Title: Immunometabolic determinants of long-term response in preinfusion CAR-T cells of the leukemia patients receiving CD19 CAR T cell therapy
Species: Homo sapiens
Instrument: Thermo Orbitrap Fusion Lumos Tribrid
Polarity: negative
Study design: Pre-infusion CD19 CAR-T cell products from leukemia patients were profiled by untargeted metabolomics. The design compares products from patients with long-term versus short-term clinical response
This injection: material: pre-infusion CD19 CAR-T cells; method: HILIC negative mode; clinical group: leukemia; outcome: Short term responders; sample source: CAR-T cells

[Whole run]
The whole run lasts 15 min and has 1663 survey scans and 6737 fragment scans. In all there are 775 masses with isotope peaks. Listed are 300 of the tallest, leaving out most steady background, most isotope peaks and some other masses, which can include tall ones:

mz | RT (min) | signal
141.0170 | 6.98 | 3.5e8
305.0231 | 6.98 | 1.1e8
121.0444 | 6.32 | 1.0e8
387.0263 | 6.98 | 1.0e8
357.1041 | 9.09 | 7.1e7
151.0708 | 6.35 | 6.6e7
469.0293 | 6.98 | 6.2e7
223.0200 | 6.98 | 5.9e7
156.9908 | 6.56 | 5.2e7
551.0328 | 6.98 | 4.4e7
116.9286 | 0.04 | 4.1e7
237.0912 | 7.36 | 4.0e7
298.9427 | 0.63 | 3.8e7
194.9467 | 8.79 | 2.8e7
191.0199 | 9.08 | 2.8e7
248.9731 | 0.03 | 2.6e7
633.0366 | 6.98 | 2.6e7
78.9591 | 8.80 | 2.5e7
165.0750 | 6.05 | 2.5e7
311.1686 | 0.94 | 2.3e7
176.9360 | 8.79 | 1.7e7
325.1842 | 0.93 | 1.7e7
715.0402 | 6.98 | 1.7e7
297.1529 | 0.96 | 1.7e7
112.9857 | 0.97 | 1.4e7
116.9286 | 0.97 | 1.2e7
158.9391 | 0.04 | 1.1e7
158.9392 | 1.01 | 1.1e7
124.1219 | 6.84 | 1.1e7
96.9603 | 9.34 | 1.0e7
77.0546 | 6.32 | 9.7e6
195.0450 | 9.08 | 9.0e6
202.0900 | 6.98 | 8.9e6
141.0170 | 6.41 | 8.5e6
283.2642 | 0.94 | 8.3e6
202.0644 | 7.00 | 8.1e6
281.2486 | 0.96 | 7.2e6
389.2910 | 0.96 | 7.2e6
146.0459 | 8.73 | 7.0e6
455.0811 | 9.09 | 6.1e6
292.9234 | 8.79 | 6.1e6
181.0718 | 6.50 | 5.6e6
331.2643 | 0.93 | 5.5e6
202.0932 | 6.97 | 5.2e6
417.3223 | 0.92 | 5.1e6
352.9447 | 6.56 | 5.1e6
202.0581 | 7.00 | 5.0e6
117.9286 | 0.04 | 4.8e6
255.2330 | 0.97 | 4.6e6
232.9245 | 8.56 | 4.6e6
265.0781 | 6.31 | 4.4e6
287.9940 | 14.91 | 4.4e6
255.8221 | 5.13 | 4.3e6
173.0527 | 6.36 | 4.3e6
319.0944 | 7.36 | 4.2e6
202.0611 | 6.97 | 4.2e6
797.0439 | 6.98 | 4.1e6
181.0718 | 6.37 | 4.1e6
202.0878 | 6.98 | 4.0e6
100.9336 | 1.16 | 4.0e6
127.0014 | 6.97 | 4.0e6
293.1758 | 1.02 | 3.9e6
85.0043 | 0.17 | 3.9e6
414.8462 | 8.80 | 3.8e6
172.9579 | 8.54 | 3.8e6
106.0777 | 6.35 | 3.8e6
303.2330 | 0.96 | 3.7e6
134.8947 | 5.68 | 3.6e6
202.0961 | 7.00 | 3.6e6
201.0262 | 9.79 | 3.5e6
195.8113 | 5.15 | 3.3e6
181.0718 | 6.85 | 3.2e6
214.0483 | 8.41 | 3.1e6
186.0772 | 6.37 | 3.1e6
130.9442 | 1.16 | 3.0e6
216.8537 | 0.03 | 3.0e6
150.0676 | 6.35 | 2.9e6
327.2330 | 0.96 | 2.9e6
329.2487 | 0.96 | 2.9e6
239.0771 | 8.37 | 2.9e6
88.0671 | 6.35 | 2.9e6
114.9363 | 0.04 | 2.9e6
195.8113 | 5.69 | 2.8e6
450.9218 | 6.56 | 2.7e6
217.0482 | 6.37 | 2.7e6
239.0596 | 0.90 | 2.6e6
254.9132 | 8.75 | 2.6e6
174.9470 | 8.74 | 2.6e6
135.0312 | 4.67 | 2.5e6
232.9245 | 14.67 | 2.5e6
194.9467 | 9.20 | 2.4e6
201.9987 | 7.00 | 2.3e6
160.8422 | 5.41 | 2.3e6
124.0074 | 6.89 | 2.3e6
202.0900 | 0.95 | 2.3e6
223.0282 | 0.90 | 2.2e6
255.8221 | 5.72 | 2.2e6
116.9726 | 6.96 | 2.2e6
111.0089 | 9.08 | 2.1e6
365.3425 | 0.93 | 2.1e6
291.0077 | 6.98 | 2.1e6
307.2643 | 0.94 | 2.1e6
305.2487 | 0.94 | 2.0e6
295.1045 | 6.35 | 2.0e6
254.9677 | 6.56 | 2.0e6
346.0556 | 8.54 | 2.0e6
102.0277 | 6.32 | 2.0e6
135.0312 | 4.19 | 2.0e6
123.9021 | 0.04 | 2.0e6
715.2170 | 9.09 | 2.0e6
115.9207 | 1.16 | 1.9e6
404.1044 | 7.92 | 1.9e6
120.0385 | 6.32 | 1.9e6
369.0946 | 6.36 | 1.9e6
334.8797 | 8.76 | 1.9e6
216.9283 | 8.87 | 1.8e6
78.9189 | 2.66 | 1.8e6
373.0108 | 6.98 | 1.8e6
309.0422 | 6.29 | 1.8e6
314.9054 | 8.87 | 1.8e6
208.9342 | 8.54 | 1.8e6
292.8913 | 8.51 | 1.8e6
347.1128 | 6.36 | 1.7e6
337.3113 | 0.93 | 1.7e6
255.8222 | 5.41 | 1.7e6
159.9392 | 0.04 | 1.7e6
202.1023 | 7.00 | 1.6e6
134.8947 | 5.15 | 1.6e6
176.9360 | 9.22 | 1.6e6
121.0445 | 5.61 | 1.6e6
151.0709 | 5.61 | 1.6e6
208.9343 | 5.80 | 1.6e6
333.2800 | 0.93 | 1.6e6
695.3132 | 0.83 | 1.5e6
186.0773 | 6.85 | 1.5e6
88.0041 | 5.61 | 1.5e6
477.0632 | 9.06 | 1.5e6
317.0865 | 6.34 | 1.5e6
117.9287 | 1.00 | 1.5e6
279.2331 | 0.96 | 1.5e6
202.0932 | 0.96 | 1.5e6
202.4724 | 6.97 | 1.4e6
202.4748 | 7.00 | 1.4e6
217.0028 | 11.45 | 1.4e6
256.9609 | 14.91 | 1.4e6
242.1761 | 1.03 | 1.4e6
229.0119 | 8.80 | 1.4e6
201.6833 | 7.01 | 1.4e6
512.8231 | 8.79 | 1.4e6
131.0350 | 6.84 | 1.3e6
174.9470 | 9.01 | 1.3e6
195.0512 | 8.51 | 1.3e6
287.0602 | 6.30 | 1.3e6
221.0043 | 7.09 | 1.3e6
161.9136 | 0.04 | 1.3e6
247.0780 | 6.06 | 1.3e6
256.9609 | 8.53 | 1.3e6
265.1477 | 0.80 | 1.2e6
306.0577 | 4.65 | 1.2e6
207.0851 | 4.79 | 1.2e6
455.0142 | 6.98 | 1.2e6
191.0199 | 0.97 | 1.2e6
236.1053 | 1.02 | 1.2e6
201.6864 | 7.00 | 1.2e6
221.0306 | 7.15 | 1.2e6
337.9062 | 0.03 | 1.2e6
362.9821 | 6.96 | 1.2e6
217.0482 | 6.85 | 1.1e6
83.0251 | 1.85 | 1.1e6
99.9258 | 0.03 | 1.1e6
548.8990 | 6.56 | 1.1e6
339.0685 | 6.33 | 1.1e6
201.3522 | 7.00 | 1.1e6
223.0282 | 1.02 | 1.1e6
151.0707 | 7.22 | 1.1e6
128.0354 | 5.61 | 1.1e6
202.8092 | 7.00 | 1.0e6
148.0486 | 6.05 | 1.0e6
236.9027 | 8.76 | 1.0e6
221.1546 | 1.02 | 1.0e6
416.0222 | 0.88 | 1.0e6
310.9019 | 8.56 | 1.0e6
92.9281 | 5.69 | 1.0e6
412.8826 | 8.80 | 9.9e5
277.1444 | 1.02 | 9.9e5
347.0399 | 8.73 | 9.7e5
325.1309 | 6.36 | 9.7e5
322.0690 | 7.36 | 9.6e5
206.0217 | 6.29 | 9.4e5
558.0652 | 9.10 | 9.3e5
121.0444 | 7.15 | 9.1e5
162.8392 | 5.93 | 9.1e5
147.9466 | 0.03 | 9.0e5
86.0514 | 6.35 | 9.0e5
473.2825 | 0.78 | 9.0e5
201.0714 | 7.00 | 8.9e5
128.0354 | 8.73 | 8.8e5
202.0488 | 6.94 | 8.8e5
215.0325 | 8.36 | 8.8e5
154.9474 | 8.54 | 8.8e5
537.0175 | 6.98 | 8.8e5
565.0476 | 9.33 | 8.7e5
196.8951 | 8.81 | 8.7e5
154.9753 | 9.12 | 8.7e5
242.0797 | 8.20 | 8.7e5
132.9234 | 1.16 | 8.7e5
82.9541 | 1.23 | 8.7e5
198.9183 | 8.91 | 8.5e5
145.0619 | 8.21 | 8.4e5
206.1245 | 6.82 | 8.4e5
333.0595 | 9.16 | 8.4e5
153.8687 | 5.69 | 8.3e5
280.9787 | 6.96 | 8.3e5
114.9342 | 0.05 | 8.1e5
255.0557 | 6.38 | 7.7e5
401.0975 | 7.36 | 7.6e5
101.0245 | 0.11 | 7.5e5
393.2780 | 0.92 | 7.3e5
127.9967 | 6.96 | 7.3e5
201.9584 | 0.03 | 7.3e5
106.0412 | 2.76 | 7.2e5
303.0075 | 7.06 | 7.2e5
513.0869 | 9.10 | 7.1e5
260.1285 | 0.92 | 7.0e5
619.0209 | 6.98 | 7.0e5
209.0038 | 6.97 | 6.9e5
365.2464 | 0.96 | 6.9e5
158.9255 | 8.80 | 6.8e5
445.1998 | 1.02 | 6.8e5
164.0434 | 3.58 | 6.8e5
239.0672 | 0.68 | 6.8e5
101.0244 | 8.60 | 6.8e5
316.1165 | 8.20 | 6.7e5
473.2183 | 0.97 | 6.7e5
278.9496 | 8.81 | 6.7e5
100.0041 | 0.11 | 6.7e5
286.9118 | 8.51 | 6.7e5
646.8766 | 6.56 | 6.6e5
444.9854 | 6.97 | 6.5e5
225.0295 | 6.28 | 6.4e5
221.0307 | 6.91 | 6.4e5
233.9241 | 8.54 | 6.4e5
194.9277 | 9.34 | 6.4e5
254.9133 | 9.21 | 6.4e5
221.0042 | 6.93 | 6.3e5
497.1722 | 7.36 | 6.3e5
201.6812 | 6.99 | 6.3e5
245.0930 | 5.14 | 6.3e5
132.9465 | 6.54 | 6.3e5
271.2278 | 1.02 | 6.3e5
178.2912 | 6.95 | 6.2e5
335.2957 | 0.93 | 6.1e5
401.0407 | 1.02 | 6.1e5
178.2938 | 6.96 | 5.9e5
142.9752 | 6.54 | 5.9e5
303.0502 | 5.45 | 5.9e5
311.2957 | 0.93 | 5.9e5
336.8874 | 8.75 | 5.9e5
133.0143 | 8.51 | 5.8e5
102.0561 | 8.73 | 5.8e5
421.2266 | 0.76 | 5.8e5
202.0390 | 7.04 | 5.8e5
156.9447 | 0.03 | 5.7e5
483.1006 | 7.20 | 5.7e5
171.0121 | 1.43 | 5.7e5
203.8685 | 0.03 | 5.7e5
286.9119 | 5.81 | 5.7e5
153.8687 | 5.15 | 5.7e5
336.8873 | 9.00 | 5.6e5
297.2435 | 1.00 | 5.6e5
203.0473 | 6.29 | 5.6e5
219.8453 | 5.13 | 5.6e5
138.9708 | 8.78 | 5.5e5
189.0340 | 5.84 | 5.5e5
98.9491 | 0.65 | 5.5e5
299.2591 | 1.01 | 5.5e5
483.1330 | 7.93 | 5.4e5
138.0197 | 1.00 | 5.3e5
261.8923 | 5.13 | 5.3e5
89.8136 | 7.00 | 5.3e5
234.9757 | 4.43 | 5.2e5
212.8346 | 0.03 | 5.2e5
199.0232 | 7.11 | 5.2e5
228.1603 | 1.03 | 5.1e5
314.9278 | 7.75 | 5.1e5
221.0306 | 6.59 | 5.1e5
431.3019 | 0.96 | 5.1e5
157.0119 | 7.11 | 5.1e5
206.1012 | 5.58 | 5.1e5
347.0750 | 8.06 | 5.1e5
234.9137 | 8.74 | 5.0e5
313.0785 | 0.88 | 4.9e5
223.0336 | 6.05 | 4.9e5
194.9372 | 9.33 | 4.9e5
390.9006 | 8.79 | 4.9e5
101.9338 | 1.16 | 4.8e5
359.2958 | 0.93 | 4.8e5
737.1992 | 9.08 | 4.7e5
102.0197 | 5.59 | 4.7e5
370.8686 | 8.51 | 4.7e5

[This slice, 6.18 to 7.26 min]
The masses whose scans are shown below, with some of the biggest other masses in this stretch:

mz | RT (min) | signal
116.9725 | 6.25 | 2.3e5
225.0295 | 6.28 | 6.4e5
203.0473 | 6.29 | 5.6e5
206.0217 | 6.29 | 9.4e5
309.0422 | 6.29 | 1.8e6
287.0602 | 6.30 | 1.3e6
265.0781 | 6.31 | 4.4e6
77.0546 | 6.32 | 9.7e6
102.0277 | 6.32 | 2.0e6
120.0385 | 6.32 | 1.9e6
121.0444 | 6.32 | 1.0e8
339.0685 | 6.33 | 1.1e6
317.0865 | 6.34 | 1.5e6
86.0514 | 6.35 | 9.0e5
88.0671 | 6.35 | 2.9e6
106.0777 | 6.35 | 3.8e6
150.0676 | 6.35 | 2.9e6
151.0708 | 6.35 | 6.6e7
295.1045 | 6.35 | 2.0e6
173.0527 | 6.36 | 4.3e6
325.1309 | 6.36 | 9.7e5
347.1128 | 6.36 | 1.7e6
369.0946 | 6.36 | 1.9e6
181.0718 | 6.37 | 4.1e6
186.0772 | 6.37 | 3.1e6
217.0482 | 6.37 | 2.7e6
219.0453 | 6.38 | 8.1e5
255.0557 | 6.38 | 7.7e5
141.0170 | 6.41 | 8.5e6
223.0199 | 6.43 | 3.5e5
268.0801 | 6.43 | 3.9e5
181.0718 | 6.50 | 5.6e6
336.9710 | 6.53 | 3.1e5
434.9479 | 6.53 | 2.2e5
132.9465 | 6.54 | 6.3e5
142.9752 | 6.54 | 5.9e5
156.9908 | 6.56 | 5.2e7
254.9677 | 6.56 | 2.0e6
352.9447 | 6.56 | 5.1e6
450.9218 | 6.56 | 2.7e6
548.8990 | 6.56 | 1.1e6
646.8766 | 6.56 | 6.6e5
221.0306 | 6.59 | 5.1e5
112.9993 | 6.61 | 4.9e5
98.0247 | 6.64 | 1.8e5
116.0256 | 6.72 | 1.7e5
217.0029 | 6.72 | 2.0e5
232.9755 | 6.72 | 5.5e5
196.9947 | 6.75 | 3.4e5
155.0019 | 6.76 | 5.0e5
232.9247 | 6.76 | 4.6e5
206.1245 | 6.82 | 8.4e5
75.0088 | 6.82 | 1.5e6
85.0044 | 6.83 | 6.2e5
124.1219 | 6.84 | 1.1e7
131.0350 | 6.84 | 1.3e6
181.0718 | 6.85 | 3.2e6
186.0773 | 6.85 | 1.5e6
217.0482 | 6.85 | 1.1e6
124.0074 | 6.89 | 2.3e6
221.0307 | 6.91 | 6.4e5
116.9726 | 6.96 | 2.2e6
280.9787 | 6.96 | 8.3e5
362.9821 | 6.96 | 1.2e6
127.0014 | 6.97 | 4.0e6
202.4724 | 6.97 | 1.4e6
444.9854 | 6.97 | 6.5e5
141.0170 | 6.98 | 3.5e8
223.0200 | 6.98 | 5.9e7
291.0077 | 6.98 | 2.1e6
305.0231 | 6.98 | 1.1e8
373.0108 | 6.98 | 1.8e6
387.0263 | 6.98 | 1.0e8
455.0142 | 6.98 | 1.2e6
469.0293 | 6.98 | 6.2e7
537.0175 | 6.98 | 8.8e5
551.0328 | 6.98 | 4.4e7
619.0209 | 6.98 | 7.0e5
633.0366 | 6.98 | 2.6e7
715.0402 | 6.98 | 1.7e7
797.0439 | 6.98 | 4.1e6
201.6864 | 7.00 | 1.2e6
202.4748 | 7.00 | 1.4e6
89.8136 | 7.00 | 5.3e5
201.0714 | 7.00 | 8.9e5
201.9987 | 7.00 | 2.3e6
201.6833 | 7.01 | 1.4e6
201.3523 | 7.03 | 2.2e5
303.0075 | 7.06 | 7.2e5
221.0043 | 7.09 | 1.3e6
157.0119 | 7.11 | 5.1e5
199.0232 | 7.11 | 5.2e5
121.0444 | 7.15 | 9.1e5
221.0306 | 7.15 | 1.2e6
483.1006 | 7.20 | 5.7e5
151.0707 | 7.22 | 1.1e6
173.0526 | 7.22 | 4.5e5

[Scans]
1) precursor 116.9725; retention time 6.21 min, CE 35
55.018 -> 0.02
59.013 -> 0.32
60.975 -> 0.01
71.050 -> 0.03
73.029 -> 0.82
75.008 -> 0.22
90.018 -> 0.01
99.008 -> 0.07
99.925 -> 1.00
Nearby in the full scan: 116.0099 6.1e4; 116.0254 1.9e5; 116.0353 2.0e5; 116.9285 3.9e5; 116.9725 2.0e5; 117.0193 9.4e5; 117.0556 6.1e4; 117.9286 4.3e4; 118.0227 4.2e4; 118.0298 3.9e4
Formula: undetermined. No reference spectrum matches. The spectrum may be mixed.

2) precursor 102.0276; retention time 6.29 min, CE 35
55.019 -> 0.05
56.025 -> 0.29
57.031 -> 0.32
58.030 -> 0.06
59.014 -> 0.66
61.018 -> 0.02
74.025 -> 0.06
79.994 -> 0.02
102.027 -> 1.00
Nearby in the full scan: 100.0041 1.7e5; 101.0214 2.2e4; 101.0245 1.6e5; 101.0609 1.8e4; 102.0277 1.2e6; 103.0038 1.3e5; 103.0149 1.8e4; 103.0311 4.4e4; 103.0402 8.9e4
Formula: undetermined. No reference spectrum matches.

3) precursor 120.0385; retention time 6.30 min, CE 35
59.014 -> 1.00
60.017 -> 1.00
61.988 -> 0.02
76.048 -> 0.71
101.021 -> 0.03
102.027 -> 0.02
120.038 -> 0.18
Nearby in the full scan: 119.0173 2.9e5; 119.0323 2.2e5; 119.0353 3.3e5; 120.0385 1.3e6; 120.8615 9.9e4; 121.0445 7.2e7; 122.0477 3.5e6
Neutral losses: CO2 to 76.048, C2H4O2 to 60.017. Formula: undetermined. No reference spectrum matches.

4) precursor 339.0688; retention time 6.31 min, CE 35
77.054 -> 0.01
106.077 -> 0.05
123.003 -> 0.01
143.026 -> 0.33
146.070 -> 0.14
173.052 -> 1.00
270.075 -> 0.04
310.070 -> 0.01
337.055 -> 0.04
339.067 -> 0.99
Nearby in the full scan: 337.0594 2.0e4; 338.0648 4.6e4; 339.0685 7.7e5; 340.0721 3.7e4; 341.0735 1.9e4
Tentative formulas, best first: C13H16N4O3PS-, score 0.12. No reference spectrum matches.

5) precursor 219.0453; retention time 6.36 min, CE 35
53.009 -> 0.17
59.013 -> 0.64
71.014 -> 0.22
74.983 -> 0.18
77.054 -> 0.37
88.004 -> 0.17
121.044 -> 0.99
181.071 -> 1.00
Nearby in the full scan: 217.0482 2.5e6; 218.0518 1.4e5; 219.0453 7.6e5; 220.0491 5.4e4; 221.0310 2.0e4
Composition C6H14ClO6-; not identified further. The selected precursor is its M+2 isotope peak.

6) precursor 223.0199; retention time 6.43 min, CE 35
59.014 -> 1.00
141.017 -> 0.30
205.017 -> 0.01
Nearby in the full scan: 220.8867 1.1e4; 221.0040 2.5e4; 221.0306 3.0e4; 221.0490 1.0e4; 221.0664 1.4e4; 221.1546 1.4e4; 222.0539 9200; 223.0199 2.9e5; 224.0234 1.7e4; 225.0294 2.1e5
Reads as salt cluster ion (C6H9O6Na2-). This scan alone may not settle the call.

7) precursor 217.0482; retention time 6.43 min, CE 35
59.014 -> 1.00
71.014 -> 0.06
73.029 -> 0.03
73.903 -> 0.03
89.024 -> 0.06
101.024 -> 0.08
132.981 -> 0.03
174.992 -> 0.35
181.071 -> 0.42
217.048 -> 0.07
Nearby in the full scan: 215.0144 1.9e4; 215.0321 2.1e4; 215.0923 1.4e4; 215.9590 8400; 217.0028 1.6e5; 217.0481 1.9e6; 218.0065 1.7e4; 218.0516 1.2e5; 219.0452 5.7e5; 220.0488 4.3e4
Likely Mannitol, OCC(O)C(O)C(O)C(O)CO or a close isomer (C6H14O6, [M+Cl]-). Likely class: Organooxygen compounds.
Annotated peaks: 217.048 precursor; 181.071 C6H13O6- (loss of HCl); 101.024 C4H5O3-; 89.024 C3H5O3-; 71.014 C3H3O2-; 59.014 C2H3O2-

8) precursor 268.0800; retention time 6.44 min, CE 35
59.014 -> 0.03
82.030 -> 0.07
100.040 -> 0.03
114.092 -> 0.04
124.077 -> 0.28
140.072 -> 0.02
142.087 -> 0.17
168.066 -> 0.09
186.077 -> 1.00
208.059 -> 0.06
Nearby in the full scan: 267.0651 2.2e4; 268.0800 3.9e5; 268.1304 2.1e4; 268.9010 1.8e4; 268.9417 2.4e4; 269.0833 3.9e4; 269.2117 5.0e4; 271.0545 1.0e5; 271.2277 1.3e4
Fragments with one fitting formula: 168.066 C8H10NO3-, 142.087 C7H12NO2-, 124.077 C7H10NO-, 82.030 C4H4NO-. Formula: undetermined. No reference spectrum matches.

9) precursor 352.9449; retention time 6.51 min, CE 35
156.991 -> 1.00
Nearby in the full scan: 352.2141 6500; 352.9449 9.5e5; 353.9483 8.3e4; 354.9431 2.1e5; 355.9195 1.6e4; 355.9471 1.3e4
Reads as salt cluster ion (C6H12O10PK2-). This scan alone may not settle the call.

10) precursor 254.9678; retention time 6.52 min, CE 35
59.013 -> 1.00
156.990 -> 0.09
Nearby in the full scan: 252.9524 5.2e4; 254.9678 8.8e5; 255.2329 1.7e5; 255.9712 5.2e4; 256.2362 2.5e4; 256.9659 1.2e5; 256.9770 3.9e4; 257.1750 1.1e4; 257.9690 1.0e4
Reads as salt cluster ion (C6H9O6K2-).

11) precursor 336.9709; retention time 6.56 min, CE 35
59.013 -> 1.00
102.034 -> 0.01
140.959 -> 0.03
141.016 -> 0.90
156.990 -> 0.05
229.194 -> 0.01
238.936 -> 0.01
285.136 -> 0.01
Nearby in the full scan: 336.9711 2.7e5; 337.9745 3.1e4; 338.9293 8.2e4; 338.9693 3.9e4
Reads as salt cluster ion (C8H12O8NaK2-).

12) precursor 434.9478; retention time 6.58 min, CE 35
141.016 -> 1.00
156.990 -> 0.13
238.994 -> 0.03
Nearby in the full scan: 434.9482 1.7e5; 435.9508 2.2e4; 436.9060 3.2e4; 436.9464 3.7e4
Reads as salt cluster ion (C8H15O12PNaK2-).

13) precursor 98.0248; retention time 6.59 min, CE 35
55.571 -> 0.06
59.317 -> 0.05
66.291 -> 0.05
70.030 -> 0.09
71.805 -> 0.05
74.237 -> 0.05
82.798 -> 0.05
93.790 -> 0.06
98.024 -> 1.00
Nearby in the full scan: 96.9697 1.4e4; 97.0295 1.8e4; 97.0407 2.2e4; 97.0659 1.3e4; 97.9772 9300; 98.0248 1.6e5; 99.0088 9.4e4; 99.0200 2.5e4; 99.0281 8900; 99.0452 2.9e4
Composition C4H4NO2-; not identified further. This scan alone may not settle the call.

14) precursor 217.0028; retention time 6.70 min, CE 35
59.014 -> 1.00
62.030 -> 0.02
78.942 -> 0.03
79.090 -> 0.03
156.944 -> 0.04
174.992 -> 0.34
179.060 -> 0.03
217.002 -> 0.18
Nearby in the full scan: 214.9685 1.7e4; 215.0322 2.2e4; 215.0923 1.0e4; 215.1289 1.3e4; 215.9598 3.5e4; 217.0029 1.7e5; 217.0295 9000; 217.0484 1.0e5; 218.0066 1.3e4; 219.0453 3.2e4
Neutral losses: C2H2O to 174.992. Fragments with one fitting formula: 59.014 C2H3O2-. Formula: undetermined. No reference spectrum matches.

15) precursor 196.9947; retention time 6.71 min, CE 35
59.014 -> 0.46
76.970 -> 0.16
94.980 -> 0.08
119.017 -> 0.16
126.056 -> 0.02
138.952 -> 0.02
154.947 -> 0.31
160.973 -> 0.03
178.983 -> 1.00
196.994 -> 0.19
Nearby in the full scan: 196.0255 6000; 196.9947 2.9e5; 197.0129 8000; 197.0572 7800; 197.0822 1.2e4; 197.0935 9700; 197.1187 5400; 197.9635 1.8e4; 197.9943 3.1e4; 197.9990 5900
Neutral losses: H2O to 178.983, C3H6 to 154.947. Tentative formulas, best first: C5H9O4S2-, score 0.87. The first would be C5H10O4S2 as [M-H]-. If C5H9O4S2-: assigned product ions: 178.983 C5H7O3S2-, 154.947 C2H3O4S2-, 119.017 C4H7O2S-, 94.980 CH3O3S-, 76.970 CHO2S-, 59.014 C2H3O2-. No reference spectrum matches.

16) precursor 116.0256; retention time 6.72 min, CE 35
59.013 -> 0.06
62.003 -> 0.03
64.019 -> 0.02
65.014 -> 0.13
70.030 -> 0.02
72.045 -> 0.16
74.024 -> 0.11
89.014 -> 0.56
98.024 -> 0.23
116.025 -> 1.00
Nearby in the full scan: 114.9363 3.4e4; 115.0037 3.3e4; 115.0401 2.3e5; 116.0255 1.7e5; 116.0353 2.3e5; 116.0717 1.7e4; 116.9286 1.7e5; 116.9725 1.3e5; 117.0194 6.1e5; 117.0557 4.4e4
Ion C6H2N3-, likely [M-H]- of C6H3N3; structure open. The spectrum may be mixed.

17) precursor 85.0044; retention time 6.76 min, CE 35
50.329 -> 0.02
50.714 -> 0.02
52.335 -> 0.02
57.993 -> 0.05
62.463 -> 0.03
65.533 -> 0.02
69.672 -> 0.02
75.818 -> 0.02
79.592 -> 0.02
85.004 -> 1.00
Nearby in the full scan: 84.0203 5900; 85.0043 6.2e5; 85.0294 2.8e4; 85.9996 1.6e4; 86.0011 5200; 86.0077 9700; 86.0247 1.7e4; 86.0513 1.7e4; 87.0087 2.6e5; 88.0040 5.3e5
Composition C2HN2O2-; not identified further. This scan alone may not settle the call.

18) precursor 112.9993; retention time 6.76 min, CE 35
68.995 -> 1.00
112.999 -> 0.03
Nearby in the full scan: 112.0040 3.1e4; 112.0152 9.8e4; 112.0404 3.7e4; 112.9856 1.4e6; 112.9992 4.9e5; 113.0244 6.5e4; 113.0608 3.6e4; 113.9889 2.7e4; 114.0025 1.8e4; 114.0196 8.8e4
Best ion formula, uncertain: C3HN2O3-. This scan alone may not settle the call. Much of the strong signal is not assigned to this ion. The spectrum may be mixed.

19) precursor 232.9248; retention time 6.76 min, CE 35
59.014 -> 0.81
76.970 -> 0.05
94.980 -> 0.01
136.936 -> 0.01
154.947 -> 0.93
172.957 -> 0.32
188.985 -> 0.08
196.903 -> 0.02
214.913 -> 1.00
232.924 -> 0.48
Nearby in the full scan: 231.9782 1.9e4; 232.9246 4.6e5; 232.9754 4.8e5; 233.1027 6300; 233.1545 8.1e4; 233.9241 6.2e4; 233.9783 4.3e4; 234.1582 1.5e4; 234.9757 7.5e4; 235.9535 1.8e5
Likely inorganic or metal-containing ion. The spectrum may be mixed.

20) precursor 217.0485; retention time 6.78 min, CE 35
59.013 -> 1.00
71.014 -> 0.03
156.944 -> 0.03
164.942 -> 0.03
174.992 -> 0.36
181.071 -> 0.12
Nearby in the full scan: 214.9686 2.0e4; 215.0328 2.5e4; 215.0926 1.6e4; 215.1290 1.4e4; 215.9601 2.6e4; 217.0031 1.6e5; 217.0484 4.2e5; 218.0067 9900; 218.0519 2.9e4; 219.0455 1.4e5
Likely Mannitol, OCC(O)C(O)C(O)C(O)CO or a close isomer (C6H14O6, [M+Cl]-). Likely class: Organooxygen compounds.
Annotated peaks: 181.071 C6H13O6- (loss of HCl); 59.013 C2H3O2-

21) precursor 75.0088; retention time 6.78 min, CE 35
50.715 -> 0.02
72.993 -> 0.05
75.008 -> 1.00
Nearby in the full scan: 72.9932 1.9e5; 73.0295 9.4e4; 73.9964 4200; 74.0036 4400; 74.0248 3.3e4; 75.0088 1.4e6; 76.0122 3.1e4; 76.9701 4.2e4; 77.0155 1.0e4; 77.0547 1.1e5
Composition C2H3O3-; not identified further. This scan alone may not settle the call.

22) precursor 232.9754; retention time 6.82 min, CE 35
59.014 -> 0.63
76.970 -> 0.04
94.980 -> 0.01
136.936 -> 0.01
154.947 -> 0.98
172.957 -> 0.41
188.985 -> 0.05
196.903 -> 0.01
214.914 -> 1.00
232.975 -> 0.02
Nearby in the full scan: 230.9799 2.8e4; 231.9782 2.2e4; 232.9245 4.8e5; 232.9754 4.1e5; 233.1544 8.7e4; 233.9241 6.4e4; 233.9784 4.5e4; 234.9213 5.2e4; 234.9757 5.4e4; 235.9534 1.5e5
Likely inorganic or metal-containing ion. This scan alone may not settle the call. The spectrum may be mixed.

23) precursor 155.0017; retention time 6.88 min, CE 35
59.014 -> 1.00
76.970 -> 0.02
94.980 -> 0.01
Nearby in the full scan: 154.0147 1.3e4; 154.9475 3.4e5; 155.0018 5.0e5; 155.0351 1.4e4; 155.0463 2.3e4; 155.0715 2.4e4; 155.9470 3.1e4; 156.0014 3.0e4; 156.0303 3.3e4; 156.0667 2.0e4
Best ion formula, uncertain: C3H7O5S-. This scan alone may not settle the call.
Annotated peaks: 59.014 C2H3O2- (loss of CH4O3S)

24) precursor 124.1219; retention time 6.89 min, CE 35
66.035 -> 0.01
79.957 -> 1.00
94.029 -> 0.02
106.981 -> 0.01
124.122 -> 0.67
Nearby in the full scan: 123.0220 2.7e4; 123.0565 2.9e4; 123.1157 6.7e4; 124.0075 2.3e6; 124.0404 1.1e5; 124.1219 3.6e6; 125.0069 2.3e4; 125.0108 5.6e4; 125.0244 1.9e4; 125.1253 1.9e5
Likely inorganic or metal-containing ion. This scan alone may not settle the call.

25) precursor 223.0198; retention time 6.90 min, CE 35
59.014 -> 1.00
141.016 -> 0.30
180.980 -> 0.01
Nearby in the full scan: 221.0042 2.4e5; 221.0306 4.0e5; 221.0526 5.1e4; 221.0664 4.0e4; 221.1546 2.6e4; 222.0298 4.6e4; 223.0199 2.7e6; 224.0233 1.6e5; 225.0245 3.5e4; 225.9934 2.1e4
Reads as salt cluster ion (C6H9O6Na2-).

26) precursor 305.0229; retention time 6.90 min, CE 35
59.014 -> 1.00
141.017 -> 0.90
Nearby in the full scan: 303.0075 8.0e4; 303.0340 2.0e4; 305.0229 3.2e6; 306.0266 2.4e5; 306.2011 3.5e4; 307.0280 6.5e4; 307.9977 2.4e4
Reads as salt cluster ion (C8H12O8Na3-).

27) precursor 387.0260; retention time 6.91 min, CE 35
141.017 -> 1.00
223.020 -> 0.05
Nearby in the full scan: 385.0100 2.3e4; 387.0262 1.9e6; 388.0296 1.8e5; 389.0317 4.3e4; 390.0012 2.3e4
Reads as salt cluster ion (C10H15O10Na4-).

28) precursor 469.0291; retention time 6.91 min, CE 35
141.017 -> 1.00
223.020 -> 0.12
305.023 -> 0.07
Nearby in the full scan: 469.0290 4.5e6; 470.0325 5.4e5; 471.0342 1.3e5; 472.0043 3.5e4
Reads as salt cluster ion (C12H18O12Na5-).

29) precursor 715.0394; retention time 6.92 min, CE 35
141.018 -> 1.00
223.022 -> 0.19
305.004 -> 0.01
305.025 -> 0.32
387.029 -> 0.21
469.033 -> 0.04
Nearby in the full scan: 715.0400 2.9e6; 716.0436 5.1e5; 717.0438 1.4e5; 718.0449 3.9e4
Reads as salt cluster ion (C18H27O18Na8-).

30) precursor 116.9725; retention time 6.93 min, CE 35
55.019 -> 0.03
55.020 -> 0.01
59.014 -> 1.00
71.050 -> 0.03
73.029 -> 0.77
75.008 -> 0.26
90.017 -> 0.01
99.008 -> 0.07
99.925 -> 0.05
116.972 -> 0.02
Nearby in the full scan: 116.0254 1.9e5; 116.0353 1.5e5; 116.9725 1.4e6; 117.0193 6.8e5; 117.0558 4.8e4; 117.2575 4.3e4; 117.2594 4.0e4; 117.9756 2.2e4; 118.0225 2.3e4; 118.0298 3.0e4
Formula: undetermined. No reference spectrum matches.

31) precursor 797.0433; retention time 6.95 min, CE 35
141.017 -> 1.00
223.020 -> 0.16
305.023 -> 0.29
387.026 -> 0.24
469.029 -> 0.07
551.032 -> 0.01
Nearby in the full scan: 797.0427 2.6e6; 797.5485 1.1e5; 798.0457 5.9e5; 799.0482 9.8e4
Reads as salt cluster ion (C20H30O20Na9-).

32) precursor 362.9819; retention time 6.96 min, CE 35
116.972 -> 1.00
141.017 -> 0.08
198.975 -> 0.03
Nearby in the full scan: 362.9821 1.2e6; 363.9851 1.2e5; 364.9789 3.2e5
Reads as salt cluster ion (C8H12O8ClNa4-).

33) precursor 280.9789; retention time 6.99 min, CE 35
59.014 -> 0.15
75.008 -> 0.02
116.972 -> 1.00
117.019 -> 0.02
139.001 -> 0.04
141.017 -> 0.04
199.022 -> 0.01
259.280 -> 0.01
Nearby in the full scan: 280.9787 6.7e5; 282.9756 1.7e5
Reads as salt cluster ion (C6H9O6ClNa3-).

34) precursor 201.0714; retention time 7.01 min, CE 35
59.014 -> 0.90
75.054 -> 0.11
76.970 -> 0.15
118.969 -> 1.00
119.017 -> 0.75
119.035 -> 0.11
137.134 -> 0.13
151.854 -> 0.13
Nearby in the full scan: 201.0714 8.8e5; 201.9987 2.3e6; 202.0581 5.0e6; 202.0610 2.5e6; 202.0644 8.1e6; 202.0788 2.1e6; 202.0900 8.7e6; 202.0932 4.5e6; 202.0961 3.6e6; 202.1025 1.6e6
Fragments with one fitting formula: 59.014 C2H3O2-. Formula: undetermined. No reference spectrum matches. The spectrum may be mixed.

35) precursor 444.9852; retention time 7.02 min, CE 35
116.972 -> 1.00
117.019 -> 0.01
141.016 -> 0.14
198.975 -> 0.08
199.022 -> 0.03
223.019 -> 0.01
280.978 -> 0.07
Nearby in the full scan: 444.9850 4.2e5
Likely inorganic or metal-containing ion.

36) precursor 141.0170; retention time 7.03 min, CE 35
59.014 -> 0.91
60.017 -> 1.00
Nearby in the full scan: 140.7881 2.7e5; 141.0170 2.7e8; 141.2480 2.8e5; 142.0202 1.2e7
Composition C4H6NaO4-; not identified further. This ion alone may not settle the call. Much of the strong signal is not assigned to this ion.

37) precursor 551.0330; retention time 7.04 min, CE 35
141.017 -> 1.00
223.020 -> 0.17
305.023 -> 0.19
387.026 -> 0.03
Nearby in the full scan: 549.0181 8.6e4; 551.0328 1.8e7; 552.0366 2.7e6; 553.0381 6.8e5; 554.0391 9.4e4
Reads as salt cluster ion (C14H21O14Na6-).

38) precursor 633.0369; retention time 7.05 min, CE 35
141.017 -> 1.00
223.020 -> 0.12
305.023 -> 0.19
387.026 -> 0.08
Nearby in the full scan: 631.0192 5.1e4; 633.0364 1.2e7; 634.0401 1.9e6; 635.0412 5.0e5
Reads as salt cluster ion (C16H24O16Na7-).

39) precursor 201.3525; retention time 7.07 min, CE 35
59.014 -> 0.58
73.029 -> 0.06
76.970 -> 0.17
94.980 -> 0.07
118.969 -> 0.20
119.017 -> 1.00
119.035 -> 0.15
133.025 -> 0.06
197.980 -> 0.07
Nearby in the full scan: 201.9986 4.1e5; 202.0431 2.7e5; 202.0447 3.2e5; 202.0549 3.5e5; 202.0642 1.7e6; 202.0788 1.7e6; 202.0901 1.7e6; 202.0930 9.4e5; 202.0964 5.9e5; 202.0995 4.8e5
Formula: undetermined. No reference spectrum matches.

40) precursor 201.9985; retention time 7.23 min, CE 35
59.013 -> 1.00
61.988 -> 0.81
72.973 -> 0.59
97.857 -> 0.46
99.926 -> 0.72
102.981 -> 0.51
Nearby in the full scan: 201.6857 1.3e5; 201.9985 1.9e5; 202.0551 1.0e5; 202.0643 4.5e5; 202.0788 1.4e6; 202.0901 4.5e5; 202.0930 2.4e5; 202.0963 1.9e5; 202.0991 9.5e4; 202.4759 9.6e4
Likely inorganic or metal-containing ion. The spectrum may be mixed.

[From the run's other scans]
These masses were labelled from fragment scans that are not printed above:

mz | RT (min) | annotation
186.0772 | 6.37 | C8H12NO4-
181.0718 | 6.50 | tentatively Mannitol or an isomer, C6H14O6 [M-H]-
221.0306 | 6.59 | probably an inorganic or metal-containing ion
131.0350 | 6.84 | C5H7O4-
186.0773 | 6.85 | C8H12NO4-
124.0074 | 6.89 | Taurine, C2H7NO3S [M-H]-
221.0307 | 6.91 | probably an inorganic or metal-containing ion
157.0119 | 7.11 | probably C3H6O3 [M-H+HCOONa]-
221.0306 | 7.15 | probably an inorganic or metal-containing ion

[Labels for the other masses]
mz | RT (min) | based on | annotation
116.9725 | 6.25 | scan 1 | unknown
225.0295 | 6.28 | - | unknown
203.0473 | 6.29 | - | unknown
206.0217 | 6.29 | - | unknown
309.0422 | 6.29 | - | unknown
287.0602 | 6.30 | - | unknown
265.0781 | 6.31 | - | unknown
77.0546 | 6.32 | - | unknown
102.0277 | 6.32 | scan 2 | unknown
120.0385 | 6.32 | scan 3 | unknown
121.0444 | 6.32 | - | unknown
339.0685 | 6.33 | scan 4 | unknown
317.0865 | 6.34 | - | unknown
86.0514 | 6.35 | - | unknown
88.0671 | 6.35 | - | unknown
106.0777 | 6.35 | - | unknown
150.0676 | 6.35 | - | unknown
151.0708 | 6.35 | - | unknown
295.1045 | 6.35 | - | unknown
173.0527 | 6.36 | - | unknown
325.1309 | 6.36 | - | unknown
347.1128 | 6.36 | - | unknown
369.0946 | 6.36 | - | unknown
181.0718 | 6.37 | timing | probably [M-H]- of the molecule that gives 217.0482 (likely Mannitol or an isomer)
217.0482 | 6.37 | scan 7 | likely Mannitol or an isomer, C6H14O6 [M+Cl]-
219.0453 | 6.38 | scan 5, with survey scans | probably an isotope peak of 217.0482
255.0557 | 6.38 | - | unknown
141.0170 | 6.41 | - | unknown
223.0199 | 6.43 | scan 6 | probably a salt cluster ion
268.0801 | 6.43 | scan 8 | unknown
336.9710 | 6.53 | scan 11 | probably a salt cluster ion
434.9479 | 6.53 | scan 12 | probably a salt cluster ion
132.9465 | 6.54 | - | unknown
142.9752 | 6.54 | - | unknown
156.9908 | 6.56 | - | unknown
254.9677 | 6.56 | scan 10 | probably a salt cluster ion
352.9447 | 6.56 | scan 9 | probably a salt cluster ion
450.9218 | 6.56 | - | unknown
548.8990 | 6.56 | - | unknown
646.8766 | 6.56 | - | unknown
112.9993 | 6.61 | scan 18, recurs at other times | tentatively C3HN2O3- (the spectrum may be mixed) (perhaps background, or a peak's tail)
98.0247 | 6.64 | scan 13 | probably C4H4NO2-
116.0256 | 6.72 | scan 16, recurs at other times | probably C6H3N3 [M-H]- (the spectrum may be mixed) (perhaps background, or a peak's tail)
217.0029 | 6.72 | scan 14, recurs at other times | unknown (perhaps background, or a peak's tail)
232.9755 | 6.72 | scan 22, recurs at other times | probably an inorganic or metal-containing ion (perhaps background, or a peak's tail)
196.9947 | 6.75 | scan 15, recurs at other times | unknown (perhaps background, or a peak's tail)
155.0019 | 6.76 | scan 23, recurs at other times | tentatively C3H7O5S- (perhaps background, or a peak's tail)
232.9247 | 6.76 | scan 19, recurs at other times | probably an inorganic or metal-containing ion (perhaps background, or a peak's tail)
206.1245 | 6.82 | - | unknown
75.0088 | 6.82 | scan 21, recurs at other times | probably C2H3O3- (perhaps background, or a peak's tail)
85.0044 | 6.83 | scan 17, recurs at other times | probably C2HN2O2- (perhaps background, or a peak's tail)
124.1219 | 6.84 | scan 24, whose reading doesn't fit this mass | unknown
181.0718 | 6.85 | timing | probably [M-H]- of the molecule that gives 217.0482 (likely Mannitol or an isomer)
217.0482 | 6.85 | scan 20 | likely Mannitol or an isomer, C6H14O6 [M+Cl]-
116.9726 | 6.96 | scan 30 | unknown
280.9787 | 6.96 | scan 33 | probably a salt cluster ion
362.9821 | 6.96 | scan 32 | probably a salt cluster ion
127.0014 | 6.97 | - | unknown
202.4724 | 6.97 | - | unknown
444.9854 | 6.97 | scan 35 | probably an inorganic or metal-containing ion
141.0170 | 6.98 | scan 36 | probably C4H6NaO4- (the spectrum may be mixed)
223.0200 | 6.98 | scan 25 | probably a salt cluster ion
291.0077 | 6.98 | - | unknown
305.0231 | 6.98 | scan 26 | probably a salt cluster ion
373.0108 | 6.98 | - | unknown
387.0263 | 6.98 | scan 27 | probably a salt cluster ion
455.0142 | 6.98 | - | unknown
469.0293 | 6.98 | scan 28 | probably a salt cluster ion
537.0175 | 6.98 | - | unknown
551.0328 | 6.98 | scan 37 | probably a salt cluster ion
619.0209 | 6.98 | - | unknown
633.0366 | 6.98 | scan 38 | probably a salt cluster ion
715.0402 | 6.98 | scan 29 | probably a salt cluster ion
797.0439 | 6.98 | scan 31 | probably a salt cluster ion
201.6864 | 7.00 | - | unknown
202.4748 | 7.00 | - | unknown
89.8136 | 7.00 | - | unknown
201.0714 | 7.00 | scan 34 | unknown
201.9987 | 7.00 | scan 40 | probably an inorganic or metal-containing ion
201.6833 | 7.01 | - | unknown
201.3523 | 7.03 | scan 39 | unknown
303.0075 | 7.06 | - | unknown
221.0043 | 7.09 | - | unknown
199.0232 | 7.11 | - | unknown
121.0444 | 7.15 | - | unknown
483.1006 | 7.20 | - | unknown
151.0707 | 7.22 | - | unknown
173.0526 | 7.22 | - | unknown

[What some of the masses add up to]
- At 6.37 min, 2 masses probably come from one molecule, likely Mannitol or an isomer (C6H14O6): 217.0482 [M+Cl]- and 181.0718 [M-H]-.
- At 6.85 min, 2 masses probably come from one molecule, likely Mannitol or an isomer (C6H14O6): 217.0482 [M+Cl]- and 181.0718 [M-H]-.